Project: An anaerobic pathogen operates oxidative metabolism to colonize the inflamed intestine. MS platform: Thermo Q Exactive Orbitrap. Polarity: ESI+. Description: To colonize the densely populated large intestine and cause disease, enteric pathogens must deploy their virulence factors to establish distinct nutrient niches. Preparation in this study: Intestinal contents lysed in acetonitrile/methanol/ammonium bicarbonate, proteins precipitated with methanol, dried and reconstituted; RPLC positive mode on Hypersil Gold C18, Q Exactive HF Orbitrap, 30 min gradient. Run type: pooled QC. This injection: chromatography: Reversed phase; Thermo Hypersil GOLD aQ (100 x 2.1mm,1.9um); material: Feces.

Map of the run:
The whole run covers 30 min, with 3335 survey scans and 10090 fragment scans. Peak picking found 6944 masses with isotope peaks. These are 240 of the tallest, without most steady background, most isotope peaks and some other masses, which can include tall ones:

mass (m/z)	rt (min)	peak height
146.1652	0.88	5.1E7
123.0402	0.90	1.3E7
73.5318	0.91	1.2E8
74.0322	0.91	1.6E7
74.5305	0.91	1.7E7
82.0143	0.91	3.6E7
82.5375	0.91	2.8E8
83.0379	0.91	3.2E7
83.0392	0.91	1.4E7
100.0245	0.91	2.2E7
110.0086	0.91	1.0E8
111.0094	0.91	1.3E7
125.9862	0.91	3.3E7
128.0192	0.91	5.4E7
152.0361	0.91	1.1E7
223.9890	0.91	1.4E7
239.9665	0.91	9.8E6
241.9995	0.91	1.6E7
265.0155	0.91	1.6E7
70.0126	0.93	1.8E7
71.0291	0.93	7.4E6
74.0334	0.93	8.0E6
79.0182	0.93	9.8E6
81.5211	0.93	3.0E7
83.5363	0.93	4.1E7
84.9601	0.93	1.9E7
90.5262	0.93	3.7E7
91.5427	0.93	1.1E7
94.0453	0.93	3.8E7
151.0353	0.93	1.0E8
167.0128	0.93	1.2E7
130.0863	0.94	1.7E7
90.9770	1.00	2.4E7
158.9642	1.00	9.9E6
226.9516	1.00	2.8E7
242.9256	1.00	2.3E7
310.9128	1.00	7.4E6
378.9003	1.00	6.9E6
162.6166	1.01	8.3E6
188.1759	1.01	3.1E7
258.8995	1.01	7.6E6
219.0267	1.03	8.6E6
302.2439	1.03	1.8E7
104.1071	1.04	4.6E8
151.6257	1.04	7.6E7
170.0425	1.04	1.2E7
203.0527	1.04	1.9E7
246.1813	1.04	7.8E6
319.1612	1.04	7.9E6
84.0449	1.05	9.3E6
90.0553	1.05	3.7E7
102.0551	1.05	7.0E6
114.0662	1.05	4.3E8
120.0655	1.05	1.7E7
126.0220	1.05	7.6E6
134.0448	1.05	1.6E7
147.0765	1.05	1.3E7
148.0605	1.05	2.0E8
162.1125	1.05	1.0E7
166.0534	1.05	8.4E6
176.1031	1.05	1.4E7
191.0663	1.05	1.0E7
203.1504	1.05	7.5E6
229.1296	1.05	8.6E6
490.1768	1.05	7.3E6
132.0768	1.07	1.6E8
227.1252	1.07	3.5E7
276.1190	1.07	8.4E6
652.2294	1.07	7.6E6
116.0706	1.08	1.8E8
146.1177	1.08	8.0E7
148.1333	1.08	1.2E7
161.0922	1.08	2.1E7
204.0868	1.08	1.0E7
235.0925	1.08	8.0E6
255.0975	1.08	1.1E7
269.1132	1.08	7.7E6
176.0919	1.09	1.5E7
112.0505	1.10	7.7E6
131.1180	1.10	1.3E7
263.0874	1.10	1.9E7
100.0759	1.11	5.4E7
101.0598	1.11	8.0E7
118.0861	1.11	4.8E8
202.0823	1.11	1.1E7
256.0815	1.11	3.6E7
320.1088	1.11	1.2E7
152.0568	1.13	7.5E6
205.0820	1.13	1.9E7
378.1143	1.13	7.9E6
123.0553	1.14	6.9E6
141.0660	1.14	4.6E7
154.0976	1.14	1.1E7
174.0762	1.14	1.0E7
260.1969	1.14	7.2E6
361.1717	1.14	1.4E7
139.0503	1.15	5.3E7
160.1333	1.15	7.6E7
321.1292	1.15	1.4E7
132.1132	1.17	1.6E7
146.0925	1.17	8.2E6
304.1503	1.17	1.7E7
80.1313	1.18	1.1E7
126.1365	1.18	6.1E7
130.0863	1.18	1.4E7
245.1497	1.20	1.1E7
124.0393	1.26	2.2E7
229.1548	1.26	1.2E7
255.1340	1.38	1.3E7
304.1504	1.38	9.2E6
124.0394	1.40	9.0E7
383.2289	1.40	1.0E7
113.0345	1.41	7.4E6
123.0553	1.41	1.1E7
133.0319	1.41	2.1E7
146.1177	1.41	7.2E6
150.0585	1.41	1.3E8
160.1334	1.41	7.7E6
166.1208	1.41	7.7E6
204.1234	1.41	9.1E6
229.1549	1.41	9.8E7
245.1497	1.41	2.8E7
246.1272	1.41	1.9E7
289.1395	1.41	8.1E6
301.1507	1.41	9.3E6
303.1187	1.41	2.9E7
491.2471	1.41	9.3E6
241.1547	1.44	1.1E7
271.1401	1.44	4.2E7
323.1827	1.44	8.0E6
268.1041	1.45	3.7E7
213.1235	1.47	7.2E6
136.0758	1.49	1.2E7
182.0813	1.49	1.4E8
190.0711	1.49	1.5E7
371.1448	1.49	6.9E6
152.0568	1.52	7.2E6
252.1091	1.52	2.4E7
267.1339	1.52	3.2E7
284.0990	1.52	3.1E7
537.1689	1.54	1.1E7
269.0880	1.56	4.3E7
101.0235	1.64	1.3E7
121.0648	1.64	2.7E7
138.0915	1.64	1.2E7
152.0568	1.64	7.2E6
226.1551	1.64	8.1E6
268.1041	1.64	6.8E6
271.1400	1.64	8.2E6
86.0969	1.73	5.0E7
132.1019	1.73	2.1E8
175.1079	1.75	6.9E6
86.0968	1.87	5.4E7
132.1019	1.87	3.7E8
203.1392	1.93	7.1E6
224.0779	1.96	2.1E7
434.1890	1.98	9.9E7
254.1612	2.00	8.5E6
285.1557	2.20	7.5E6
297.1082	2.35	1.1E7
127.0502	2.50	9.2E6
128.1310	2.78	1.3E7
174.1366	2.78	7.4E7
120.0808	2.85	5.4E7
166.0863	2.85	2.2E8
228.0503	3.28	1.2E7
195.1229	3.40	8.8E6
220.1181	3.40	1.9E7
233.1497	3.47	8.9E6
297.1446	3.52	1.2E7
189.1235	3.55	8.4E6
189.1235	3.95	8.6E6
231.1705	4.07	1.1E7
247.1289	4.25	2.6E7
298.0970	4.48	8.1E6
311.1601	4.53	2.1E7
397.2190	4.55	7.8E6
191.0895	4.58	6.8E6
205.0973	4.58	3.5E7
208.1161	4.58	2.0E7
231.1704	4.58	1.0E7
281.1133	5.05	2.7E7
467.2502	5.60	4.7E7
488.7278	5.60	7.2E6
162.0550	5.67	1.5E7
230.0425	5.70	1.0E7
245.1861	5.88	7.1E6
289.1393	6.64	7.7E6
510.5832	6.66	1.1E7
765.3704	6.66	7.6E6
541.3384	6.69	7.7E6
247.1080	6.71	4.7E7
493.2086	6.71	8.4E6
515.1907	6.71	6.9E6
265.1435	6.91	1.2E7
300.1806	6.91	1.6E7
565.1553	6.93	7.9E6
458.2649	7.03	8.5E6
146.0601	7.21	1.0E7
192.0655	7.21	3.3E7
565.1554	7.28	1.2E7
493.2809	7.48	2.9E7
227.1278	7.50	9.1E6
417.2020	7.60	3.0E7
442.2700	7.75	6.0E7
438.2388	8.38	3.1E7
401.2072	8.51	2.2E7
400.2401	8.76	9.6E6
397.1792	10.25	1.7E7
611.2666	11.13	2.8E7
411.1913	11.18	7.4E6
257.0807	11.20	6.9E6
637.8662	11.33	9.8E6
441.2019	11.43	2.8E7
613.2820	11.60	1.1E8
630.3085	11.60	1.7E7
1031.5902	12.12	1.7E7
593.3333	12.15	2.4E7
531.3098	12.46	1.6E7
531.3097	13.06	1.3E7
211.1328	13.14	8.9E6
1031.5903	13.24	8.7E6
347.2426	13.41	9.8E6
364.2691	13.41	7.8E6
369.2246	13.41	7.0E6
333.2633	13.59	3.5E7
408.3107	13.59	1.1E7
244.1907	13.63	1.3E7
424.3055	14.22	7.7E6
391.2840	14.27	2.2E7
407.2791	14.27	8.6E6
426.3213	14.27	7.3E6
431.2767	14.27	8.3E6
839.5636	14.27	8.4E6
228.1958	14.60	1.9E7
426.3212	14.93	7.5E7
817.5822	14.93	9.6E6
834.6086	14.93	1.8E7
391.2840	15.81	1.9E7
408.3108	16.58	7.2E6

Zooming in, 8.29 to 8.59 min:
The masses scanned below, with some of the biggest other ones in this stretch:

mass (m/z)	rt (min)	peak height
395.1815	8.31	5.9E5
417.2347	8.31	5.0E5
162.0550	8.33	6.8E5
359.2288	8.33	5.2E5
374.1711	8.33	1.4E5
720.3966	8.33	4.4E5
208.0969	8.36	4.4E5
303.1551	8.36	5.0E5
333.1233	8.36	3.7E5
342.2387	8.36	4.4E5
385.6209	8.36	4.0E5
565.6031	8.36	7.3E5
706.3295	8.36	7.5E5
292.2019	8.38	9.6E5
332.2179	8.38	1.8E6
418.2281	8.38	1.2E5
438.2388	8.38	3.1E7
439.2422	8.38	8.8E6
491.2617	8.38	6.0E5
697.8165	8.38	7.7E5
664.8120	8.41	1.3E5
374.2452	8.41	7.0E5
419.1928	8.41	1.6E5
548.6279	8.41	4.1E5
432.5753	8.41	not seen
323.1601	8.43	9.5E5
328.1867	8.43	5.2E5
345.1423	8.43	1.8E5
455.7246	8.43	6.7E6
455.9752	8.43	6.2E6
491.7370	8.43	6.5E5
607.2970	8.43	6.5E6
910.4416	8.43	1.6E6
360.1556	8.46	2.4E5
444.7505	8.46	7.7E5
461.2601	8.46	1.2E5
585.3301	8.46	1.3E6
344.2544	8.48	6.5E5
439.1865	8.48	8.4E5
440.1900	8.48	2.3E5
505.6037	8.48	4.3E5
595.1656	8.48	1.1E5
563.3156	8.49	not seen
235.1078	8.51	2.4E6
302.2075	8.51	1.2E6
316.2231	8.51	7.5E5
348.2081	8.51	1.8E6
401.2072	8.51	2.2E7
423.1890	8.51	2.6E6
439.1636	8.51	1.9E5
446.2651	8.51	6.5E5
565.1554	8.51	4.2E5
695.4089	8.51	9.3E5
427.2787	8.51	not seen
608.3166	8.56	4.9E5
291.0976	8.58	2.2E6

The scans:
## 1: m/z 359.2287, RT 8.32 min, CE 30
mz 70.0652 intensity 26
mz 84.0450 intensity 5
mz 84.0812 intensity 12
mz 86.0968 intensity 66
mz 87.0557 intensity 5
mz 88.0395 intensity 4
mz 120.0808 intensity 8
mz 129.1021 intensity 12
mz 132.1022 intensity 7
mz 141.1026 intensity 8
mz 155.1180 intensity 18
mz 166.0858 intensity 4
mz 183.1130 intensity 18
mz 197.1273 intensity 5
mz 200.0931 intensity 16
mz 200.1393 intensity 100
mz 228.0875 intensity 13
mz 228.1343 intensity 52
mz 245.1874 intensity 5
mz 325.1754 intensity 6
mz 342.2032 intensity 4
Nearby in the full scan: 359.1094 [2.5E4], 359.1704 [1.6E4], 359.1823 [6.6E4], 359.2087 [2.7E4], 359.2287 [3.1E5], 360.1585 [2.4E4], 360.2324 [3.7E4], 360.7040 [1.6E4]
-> Likely formula C16H30N4O5 ([M+H]+, ion C16H31N4O5+). Confidence 0.96.
Assigned peaks: 70.0652 C4H8N+; 84.0450 C4H6NO+; 84.0812 C5H10N+; 86.0968 C5H12N+; 87.0557 C3H7N2O+; 88.0395 C3H6NO2+; 120.0808 C8H10N+; 129.1021 C6H13N2O+; 132.1022 C6H14NO2+; 141.1026 C7H13N2O+; 155.1180 C8H15N2O+; 166.0858 C9H12NO2+; 183.1130 C9H15N2O2+; 200.1393 C9H18N3O2+; 228.0875 C10H14NO5+; 228.1343 C10H18N3O3+; 342.2032 C16H28N3O5+
Ranked candidates for C16H30N4O5 [M+H]+: Asn-Ile-Ile, CCC(C)C(NC(=O)C(NC(=O)C(N)CC(N)=O)C(C)CC)C(=O)O, p=0.10; Asn-Ile-Leu, CCC(C)C(NC(=O)C(N)CC(N)=O)C(=O)NC(CC(C)C)C(=O)O, p=0.04; Asn-Leu-Ile, CCC(C)C(NC(=O)C(CC(C)C)NC(=O)C(N)CC(N)=O)C(=O)O, p=0.04; none of these, p=0.82

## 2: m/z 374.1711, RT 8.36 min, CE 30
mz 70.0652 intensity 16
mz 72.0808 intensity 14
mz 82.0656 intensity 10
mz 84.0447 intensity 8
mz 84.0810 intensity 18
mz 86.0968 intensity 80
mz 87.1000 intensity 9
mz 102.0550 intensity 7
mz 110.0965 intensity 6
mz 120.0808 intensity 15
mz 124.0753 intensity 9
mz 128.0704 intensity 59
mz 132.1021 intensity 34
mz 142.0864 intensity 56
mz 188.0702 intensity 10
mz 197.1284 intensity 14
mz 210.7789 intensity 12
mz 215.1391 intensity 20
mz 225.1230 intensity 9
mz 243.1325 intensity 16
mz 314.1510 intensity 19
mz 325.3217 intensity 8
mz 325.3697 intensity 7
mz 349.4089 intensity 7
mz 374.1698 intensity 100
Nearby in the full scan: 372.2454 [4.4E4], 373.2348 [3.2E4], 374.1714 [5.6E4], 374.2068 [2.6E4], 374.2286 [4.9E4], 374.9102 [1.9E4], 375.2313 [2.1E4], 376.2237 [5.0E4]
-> Likely formula C19H23N3O5 ([M+H]+, ion C19H24N3O5+). Confidence 0.80. The spectrum may be mixed.
Assigned peaks: 70.0652 C4H8N+; 72.0808 C4H10N+; 82.0656 C5H8N+; 84.0447 C4H6NO+; 84.0810 C5H10N+; 86.0968 C5H12N+; 102.0550 C4H8NO2+; 110.0965 C7H12N+; 120.0808 C8H10N+; 124.0753 C7H10NO+; 128.0704 C6H10NO2+; 132.1021 C6H14NO2+; 142.0864 C7H12NO2+; 188.0702 C11H10NO2+; 197.1284 C10H17N2O2+; 215.1391 C10H19N2O3+; 225.1230 C11H17N2O3+; 314.1510 C17H20N3O3+; 374.1698 C19H24N3O5+ (precursor)

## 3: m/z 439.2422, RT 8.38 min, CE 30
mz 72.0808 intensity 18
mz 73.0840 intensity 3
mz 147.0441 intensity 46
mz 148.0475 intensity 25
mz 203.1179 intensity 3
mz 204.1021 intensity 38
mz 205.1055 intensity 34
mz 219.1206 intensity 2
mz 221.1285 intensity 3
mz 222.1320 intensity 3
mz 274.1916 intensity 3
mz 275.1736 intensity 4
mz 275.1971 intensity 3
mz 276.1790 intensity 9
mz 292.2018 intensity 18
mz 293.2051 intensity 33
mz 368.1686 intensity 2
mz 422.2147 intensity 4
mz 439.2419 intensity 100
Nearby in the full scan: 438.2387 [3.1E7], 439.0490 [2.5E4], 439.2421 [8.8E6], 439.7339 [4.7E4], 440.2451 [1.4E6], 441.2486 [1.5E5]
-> [M+H]+ of C25H31N3O4; a weak lead is Dicoumaroyl Spermidine, O=C(C=Cc1ccc(O)cc1)NCCCCNCCCNC(=O)C=Cc1ccc(O)cc1 or something close to it. What was isolated is the M+1 isotope of that ion. Confidence 0.60.

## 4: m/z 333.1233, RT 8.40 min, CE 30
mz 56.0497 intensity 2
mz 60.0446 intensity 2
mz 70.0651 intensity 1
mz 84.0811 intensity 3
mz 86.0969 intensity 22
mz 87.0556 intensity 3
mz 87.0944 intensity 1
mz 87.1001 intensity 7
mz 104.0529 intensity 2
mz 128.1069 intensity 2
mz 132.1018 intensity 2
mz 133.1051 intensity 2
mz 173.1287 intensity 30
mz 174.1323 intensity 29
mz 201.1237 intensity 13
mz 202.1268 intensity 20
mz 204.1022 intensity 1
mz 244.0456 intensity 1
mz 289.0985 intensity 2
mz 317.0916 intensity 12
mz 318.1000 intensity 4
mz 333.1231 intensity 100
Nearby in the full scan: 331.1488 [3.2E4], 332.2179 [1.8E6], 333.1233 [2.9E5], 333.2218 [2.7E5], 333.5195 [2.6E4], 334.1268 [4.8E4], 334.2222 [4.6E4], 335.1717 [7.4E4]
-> Ion formula C20H17N2O3+; adduct and structure open. This scan alone may not settle the call. The spectrum may be mixed.

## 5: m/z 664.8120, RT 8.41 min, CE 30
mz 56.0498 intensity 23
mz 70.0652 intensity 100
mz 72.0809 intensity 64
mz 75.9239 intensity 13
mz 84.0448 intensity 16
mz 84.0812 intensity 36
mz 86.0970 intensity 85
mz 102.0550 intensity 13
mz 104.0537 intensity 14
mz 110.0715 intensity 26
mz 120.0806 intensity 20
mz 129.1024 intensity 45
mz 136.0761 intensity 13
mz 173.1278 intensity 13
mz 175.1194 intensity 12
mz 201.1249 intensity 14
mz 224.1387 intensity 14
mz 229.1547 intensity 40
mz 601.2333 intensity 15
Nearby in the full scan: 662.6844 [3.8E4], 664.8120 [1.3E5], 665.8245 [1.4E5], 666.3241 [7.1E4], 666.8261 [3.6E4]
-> By mass alone: 136.0761 C8H10NO+, 129.1024 C6H13N2O+, 120.0806 C8H10N+, 110.0715 C5H8N3+, 102.0550 C4H8NO2+, 86.0970 C5H12N+, 84.0812 C5H10N+, 84.0448 C4H6NO+, 72.0809 C4H10N+, 70.0652 C4H8N+, 56.0498 C3H6N+. Possible markers: 120.0806 (phenylalanine immonium), 110.0715 (histidine immonium), 86.0970 (leucine or isoleucine immonium).

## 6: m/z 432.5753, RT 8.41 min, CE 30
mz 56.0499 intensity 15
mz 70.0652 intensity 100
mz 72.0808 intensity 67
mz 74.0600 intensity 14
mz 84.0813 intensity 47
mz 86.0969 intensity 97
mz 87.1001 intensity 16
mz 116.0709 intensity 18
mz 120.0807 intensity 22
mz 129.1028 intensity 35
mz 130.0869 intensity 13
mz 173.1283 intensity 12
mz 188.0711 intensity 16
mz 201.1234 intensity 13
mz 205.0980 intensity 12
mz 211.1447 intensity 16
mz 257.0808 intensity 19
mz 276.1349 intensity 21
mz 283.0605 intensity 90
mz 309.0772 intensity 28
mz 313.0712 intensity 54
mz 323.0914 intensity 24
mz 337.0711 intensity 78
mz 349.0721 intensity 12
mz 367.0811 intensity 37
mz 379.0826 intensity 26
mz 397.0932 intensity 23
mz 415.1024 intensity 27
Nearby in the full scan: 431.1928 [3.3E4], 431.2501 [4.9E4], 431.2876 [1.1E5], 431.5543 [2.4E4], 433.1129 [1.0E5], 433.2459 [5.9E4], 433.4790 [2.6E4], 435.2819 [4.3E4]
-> By mass alone: 173.1283 C8H17N2O2+, 130.0869 C6H12NO2+, 129.1028 C6H13N2O+, 120.0807 C8H10N+, 116.0709 C5H10NO2+, 86.0969 C5H12N+, 84.0813 C5H10N+, 74.0600 C3H8NO+, 72.0808 C4H10N+, 70.0652 C4H8N+, 56.0499 C3H6N+. Possible markers: 120.0807 (phenylalanine immonium), 86.0969 (leucine or isoleucine immonium), 84.0813 (lysine or pipecolate immonium).

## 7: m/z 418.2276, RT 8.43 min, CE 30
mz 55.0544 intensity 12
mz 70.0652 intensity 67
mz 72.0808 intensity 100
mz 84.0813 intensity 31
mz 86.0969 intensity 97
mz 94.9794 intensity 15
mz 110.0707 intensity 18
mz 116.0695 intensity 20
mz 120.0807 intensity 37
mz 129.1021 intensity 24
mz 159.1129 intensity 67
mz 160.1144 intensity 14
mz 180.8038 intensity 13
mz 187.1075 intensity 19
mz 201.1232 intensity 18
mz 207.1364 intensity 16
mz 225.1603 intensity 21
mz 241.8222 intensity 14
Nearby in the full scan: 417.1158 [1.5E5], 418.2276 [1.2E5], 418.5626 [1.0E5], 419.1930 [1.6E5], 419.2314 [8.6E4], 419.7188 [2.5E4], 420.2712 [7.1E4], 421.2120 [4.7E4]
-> By mass alone: 159.1129 C7H15N2O2+, 129.1021 C6H13N2O+, 120.0807 C8H10N+, 86.0969 C5H12N+, 84.0813 C5H10N+, 72.0808 C4H10N+, 70.0652 C4H8N+, 55.0544 C4H7+. Possible markers: 120.0807 (phenylalanine immonium), 86.0969 (leucine or isoleucine immonium), 84.0813 (lysine or pipecolate immonium).

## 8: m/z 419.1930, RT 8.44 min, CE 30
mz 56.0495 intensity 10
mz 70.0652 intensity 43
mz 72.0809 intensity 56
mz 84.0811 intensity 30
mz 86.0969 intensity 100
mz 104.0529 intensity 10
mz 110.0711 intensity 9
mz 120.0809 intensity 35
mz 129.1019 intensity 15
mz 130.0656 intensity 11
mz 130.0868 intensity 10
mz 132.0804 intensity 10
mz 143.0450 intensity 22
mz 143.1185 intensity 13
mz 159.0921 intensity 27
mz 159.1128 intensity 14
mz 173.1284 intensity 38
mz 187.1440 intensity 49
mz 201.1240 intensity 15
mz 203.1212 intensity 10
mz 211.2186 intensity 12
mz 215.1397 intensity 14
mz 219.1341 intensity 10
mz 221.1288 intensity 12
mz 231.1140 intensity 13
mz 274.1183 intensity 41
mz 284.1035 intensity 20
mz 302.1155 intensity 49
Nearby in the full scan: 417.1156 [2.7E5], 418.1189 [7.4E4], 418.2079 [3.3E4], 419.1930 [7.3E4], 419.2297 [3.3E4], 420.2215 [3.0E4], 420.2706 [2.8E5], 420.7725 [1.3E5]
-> [M+H]+ of C20H26N4O6; a weak lead is CC(C)C(NC(=O)C(Cc1c[nH]c2ccccc12)NC(=O)C(N)CC(=O)O)C(=O)O or something close to it. Confidence 0.55.
Assigned peaks: 56.0495 C3H6N+; 70.0652 C4H8N+; 72.0809 C4H10N+; 84.0811 C5H10N+; 86.0969 C5H12N+; 110.0711 C5H8N3+; 120.0809 C8H10N+; 129.1019 C6H13N2O+; 130.0656 C9H8N+; 130.0868 C6H12NO2+; 132.0804 C9H10N+; 143.0450 C5H7N2O3+; 143.1185 C7H15N2O+; 159.0921 C10H11N2+; 159.1128 C7H15N2O2+; 173.1284 C8H17N2O2+; 187.1440 C9H19N2O2+; 201.1240 C9H17N2O3+; 215.1397 C10H19N2O3+; 219.1341 C9H19N2O4+; 221.1288 C12H17N2O2+; 231.1140 C13H15N2O2+; 274.1183 C14H16N3O3+; 284.1035 C15H14N3O3+

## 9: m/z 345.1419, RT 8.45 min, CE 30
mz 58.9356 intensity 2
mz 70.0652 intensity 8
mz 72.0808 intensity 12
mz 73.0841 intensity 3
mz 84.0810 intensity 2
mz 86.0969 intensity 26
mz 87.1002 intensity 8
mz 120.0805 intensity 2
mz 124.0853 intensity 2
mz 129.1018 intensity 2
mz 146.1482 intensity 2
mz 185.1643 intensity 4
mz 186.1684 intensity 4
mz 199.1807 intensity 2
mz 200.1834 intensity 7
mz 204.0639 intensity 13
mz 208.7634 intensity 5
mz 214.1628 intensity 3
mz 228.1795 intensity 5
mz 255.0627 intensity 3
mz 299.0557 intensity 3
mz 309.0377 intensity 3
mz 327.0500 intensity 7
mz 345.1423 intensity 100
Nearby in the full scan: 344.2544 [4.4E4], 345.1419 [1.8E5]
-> By mass alone: 120.0805 C8H10N+, 86.0969 C5H12N+, 84.0810 C5H10N+, 72.0808 C4H10N+, 70.0652 C4H8N+. Possible markers: 86.0969 (leucine or isoleucine immonium), 70.0652 (proline immonium).

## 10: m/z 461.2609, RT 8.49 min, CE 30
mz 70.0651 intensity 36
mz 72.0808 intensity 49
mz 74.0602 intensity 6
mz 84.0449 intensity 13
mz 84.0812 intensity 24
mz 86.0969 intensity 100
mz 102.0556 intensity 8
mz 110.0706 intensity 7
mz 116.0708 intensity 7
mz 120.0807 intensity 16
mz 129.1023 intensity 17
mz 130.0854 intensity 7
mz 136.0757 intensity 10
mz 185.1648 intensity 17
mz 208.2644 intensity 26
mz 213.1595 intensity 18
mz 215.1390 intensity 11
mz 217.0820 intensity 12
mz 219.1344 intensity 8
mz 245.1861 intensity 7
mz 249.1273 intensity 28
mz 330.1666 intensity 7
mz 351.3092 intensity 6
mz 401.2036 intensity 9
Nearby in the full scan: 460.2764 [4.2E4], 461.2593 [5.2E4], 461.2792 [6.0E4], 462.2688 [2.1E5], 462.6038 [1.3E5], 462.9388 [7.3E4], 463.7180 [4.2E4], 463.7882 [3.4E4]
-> By mass alone: 136.0757 C8H10NO+, 129.1023 C6H13N2O+, 120.0807 C8H10N+, 116.0708 C5H10NO2+, 102.0556 C4H8NO2+, 86.0969 C5H12N+, 84.0812 C5H10N+, 84.0449 C4H6NO+, 74.0602 C3H8NO+, 72.0808 C4H10N+, 70.0651 C4H8N+. Possible markers: 120.0807 (phenylalanine immonium), 86.0969 (leucine or isoleucine immonium), 84.0812 (lysine or pipecolate immonium). The spectrum may be mixed.

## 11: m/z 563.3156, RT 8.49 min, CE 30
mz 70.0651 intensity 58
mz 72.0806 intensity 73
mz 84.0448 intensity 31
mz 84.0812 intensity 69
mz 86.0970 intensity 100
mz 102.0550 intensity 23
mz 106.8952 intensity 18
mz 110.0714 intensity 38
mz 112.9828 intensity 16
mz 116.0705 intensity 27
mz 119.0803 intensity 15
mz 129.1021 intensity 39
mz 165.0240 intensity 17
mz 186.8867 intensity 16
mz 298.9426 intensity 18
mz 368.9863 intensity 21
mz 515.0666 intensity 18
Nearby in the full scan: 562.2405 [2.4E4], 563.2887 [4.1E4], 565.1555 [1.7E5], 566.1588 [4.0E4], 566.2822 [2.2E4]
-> By mass alone: 129.1021 C6H13N2O+, 116.0705 C5H10NO2+, 110.0714 C5H8N3+, 102.0550 C4H8NO2+, 86.0970 C5H12N+, 84.0812 C5H10N+, 84.0448 C4H6NO+, 72.0806 C4H10N+, 70.0651 C4H8N+. Possible markers: 110.0714 (histidine immonium), 86.0970 (leucine or isoleucine immonium), 84.0812 (lysine or pipecolate immonium).

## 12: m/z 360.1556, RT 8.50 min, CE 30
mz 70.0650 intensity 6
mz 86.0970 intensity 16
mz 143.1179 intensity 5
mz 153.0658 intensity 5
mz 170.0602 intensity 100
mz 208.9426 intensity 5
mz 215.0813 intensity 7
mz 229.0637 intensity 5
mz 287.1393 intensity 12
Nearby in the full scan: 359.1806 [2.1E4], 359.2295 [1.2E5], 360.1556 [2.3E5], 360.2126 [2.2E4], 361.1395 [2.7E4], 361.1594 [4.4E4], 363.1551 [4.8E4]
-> Ranked ion formulas (unconfirmed): C18H22N3O5+ 0.80. The first would be C18H21N3O5 as [M+H]+. Assuming C18H22N3O5+: peaks explained: 287.1393 C16H19N2O3+, 215.0813 C12H11N2O2+, 170.0602 C11H8NO+, 153.0658 C7H9N2O2+, 143.1179 C7H15N2O+, 86.0970 C5H12N+, 70.0650 C4H8N+.

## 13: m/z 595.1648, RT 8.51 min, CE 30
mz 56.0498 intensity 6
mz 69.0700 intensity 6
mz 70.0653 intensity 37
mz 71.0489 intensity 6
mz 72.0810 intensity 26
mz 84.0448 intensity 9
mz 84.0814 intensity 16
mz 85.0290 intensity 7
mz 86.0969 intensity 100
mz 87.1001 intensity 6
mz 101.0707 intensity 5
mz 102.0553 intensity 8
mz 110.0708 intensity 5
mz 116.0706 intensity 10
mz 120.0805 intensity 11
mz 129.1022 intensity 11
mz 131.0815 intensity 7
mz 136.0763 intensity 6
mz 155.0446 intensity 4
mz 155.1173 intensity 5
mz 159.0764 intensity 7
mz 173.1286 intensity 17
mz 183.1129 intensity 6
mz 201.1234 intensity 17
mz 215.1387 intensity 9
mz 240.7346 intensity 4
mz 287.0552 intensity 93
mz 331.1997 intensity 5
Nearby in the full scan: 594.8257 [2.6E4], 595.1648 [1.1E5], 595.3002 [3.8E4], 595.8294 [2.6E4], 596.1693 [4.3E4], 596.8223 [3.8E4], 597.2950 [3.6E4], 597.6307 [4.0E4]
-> Ranked ion formulas (unconfirmed): C21H32N4O14P+ 0.08. By mass alone: 173.1286 C8H17N2O2+, 159.0764 C6H11N2O3+, 136.0763 C8H10NO+, 131.0815 C5H11N2O2+, 129.1022 C6H13N2O+, 120.0805 C8H10N+, 116.0706 C5H10NO2+, 110.0708 C5H8N3+, 102.0553 C4H8NO2+, 101.0707 C4H9N2O+, 86.0969 C5H12N+, 85.0290 C4H5O2+, 84.0814 C5H10N+, 84.0448 C4H6NO+, 72.0810 C4H10N+, 71.0489 C4H7O+, 70.0653 C4H8N+, 69.0700 C5H9+, 56.0498 C3H6N+. Possible markers: 86.0969 (leucine or isoleucine immonium), 84.0814 (lysine or pipecolate immonium), 70.0653 (proline immonium).

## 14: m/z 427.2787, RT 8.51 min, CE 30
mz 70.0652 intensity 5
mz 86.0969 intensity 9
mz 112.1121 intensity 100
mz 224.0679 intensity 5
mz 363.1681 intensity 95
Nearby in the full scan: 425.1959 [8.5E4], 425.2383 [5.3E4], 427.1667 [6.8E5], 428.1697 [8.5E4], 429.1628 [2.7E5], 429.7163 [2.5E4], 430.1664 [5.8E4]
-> By mass alone: 112.1121 C7H14N+, 86.0969 C5H12N+.

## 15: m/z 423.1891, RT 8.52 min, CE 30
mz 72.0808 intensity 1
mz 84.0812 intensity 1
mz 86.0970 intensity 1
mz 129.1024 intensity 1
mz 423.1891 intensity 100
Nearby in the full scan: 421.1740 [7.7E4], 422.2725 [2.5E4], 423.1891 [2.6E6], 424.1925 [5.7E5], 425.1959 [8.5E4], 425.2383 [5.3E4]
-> Likely formula C22H28N2O5 ([M+Na]+, ion C22H28N2NaO5+). This ion alone may not settle the call. Confidence 0.84.
Assigned peaks: 72.0808 C4H10N+; 84.0812 C5H10N+; 86.0970 C5H12N+; 129.1024 C6H13N2O+; 423.1891 C22H28N2NaO5+ (precursor)

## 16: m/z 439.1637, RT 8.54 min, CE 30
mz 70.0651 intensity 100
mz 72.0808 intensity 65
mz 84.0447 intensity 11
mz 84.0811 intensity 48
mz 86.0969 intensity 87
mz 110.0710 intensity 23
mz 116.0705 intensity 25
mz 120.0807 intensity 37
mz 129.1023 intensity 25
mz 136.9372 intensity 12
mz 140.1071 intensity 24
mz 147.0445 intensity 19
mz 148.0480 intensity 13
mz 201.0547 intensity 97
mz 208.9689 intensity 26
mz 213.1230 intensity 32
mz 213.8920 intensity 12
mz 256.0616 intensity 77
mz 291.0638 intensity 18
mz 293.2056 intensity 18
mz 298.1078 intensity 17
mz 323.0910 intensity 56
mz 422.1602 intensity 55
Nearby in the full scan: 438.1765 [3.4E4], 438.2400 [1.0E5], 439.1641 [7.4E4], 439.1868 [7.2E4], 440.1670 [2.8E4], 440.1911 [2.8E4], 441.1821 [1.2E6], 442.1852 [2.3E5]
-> Comes out with scan 15, and the two masses fit one molecule, C22H28N2O5, as [M+Na]+ there and [M+K]+ here. So this ion is probably C22H28KN2O5+.
Assigned peaks: 70.0651 C4H8N+; 72.0808 C4H10N+; 84.0447 C4H6NO+; 84.0811 C5H10N+; 86.0969 C5H12N+; 116.0705 C5H10NO2+; 120.0807 C8H10N+; 129.1023 C6H13N2O+; 140.1071 C8H14NO+; 147.0445 C9H7O2+; 201.0547 C12H9O3+; 213.1230 C10H17N2O3+; 256.0616 C14H10NO4+; 291.0638 C13H16KO5+; 298.1078 C17H16NO4+; 323.0910 C17H18KNO3+•; 422.1602 C22H27KN2O4+•

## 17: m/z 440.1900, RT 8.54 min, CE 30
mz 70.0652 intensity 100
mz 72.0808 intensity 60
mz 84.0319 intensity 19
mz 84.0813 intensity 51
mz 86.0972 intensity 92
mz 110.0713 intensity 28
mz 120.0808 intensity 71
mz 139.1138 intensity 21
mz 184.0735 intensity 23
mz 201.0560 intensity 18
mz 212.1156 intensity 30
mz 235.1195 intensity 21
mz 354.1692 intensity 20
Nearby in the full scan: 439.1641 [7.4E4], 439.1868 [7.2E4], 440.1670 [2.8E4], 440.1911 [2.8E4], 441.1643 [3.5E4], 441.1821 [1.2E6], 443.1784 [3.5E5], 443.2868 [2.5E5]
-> Likely formula C24H26N2O6 ([M+H]+, ion C24H27N2O6+). What was isolated is the M+1 isotope of that ion. Confidence 0.80.

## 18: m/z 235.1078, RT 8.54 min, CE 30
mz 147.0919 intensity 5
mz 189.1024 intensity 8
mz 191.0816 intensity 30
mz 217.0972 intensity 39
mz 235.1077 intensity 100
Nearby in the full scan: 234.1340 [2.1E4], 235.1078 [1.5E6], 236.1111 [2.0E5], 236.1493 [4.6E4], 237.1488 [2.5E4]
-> Ion formula C12H15N2O3+; adduct and structure open. Confidence 1.00.
Assigned peaks: 147.0919 C9H11N2+; 189.1024 C11H13N2O+; 191.0816 C10H11N2O2+; 217.0972 C12H13N2O2+; 235.1077 C12H15N2O3+ (precursor)

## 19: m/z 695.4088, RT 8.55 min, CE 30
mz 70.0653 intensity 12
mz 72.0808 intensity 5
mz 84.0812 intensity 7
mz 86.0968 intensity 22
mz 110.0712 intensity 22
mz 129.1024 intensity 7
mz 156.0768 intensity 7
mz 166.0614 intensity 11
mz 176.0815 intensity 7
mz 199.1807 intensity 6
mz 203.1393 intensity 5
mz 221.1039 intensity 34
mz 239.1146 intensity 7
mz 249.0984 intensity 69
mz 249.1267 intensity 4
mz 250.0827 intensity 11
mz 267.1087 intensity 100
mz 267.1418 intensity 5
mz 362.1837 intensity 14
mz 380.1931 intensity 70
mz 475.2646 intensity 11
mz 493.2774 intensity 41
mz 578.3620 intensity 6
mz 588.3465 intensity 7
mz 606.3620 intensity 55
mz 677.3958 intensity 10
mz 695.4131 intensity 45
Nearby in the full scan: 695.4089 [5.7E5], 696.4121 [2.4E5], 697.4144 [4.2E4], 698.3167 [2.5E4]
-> Likely formula C32H54N8O9 ([M+H]+, ion C32H55N8O9+). Confidence 0.99.
Assigned peaks: 70.0653 C4H8N+; 72.0808 C4H10N+; 84.0812 C5H10N+; 86.0968 C5H12N+; 110.0712 C5H8N3+; 129.1024 C6H13N2O+; 156.0768 C6H10N3O2+; 166.0614 C7H8N3O2+; 176.0815 C9H10N3O+; 199.1807 C11H23N2O+; 203.1393 C9H19N2O3+; 221.1039 C10H13N4O2+; 239.1146 C10H15N4O3+; 249.0984 C11H13N4O3+; 250.0827 C11H12N3O4+; 267.1087 C11H15N4O4+; 267.1418 C7H19N6O5+; 475.2646 C22H39N2O9+; 493.2774 C23H37N6O6+; 606.3620 C29H48N7O7+; 695.4131 C32H55N8O9+ (precursor)

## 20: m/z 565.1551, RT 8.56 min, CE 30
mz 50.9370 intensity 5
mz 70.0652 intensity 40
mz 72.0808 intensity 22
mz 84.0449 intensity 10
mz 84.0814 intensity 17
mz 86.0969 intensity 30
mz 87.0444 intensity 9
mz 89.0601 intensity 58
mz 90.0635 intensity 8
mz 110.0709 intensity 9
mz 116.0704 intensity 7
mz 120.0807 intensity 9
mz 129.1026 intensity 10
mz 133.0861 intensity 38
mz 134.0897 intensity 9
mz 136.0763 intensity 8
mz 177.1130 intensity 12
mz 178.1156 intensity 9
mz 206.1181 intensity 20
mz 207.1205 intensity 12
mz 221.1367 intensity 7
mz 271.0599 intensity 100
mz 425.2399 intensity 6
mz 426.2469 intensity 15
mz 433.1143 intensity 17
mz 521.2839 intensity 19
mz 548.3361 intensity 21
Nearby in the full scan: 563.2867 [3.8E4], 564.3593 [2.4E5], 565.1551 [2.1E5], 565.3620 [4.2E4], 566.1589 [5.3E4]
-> Mass differences fit C5H8O4 to 433.1143. By mass alone: 136.0763 C8H10NO+, 133.0861 C6H13O3+, 129.1026 C6H13N2O+, 120.0807 C8H10N+, 116.0704 C5H10NO2+, 110.0709 C5H8N3+, 89.0601 C4H9O2+, 87.0444 C4H7O2+, 86.0969 C5H12N+, 84.0814 C5H10N+, 84.0449 C4H6NO+, 72.0808 C4H10N+, 70.0652 C4H8N+. Possible markers: 133.0861 (polyethylene glycol unit), 89.0601 (polyethylene glycol unit), 86.0969 (leucine or isoleucine immonium).

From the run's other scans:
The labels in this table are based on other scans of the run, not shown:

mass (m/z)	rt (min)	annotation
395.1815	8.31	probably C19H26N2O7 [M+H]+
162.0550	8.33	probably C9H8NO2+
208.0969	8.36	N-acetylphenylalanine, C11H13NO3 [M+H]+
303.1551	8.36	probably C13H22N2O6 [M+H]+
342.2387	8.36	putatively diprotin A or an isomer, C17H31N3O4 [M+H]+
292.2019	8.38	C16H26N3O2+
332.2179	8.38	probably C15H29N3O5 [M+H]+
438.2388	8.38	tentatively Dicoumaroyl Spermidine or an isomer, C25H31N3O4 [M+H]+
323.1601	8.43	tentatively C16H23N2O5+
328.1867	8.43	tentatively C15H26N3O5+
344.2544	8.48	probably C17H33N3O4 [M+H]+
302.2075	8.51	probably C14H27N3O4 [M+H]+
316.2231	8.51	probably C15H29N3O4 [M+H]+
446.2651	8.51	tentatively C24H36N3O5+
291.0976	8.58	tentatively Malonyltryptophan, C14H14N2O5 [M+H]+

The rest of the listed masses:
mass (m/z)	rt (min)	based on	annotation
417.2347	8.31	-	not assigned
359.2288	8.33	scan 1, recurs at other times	probably C16H30N4O5 [M+H]+ (perhaps background, or a peak's tail)
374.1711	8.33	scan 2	probably C19H23N3O5 [M+H]+ (the spectrum may be mixed)
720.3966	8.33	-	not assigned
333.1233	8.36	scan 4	probably C20H17N2O3+ (the spectrum may be mixed)
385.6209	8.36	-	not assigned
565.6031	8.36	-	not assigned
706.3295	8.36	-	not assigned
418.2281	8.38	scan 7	not assigned
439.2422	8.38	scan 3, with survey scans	probably an isotope peak of 438.2388
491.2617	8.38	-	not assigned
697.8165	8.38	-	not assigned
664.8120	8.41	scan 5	not assigned
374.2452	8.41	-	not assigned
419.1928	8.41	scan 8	tentatively CC(C)C(NC(=O)C(Cc1c[nH]c2ccccc12)NC(=O)C(N)CC(=O)O)C(=O)O or an isomer, C20H26N4O6 [M+H]+
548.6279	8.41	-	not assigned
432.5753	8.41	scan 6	not assigned
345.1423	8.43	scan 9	not assigned
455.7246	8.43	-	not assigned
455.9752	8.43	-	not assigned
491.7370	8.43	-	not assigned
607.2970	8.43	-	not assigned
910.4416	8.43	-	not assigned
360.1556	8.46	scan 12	not assigned
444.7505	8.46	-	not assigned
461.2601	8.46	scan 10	not assigned
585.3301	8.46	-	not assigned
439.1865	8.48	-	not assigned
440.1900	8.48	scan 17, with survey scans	probably an isotope peak of 439.1865
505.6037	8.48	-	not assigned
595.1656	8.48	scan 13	not assigned
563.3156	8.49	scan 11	not assigned
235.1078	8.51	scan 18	C12H15N2O3+
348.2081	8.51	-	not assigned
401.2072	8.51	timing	probably [M+H]+ of the molecule that gives 423.1890 (C22H28N2O5)
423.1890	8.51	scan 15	probably C22H28N2O5 [M+Na]+
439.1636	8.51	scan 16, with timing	probably [M+K]+ of the molecule that gives 423.1890 (C22H28N2O5)
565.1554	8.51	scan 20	not assigned
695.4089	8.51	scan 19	probably C32H54N8O9 [M+H]+
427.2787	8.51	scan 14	not assigned
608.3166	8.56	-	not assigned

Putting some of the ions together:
- At 8.51 min, 3 masses probably come from one molecule, C22H28N2O5: 423.1890 [M+Na]+, 401.2072 [M+H]+ and 439.1636 [M+K]+.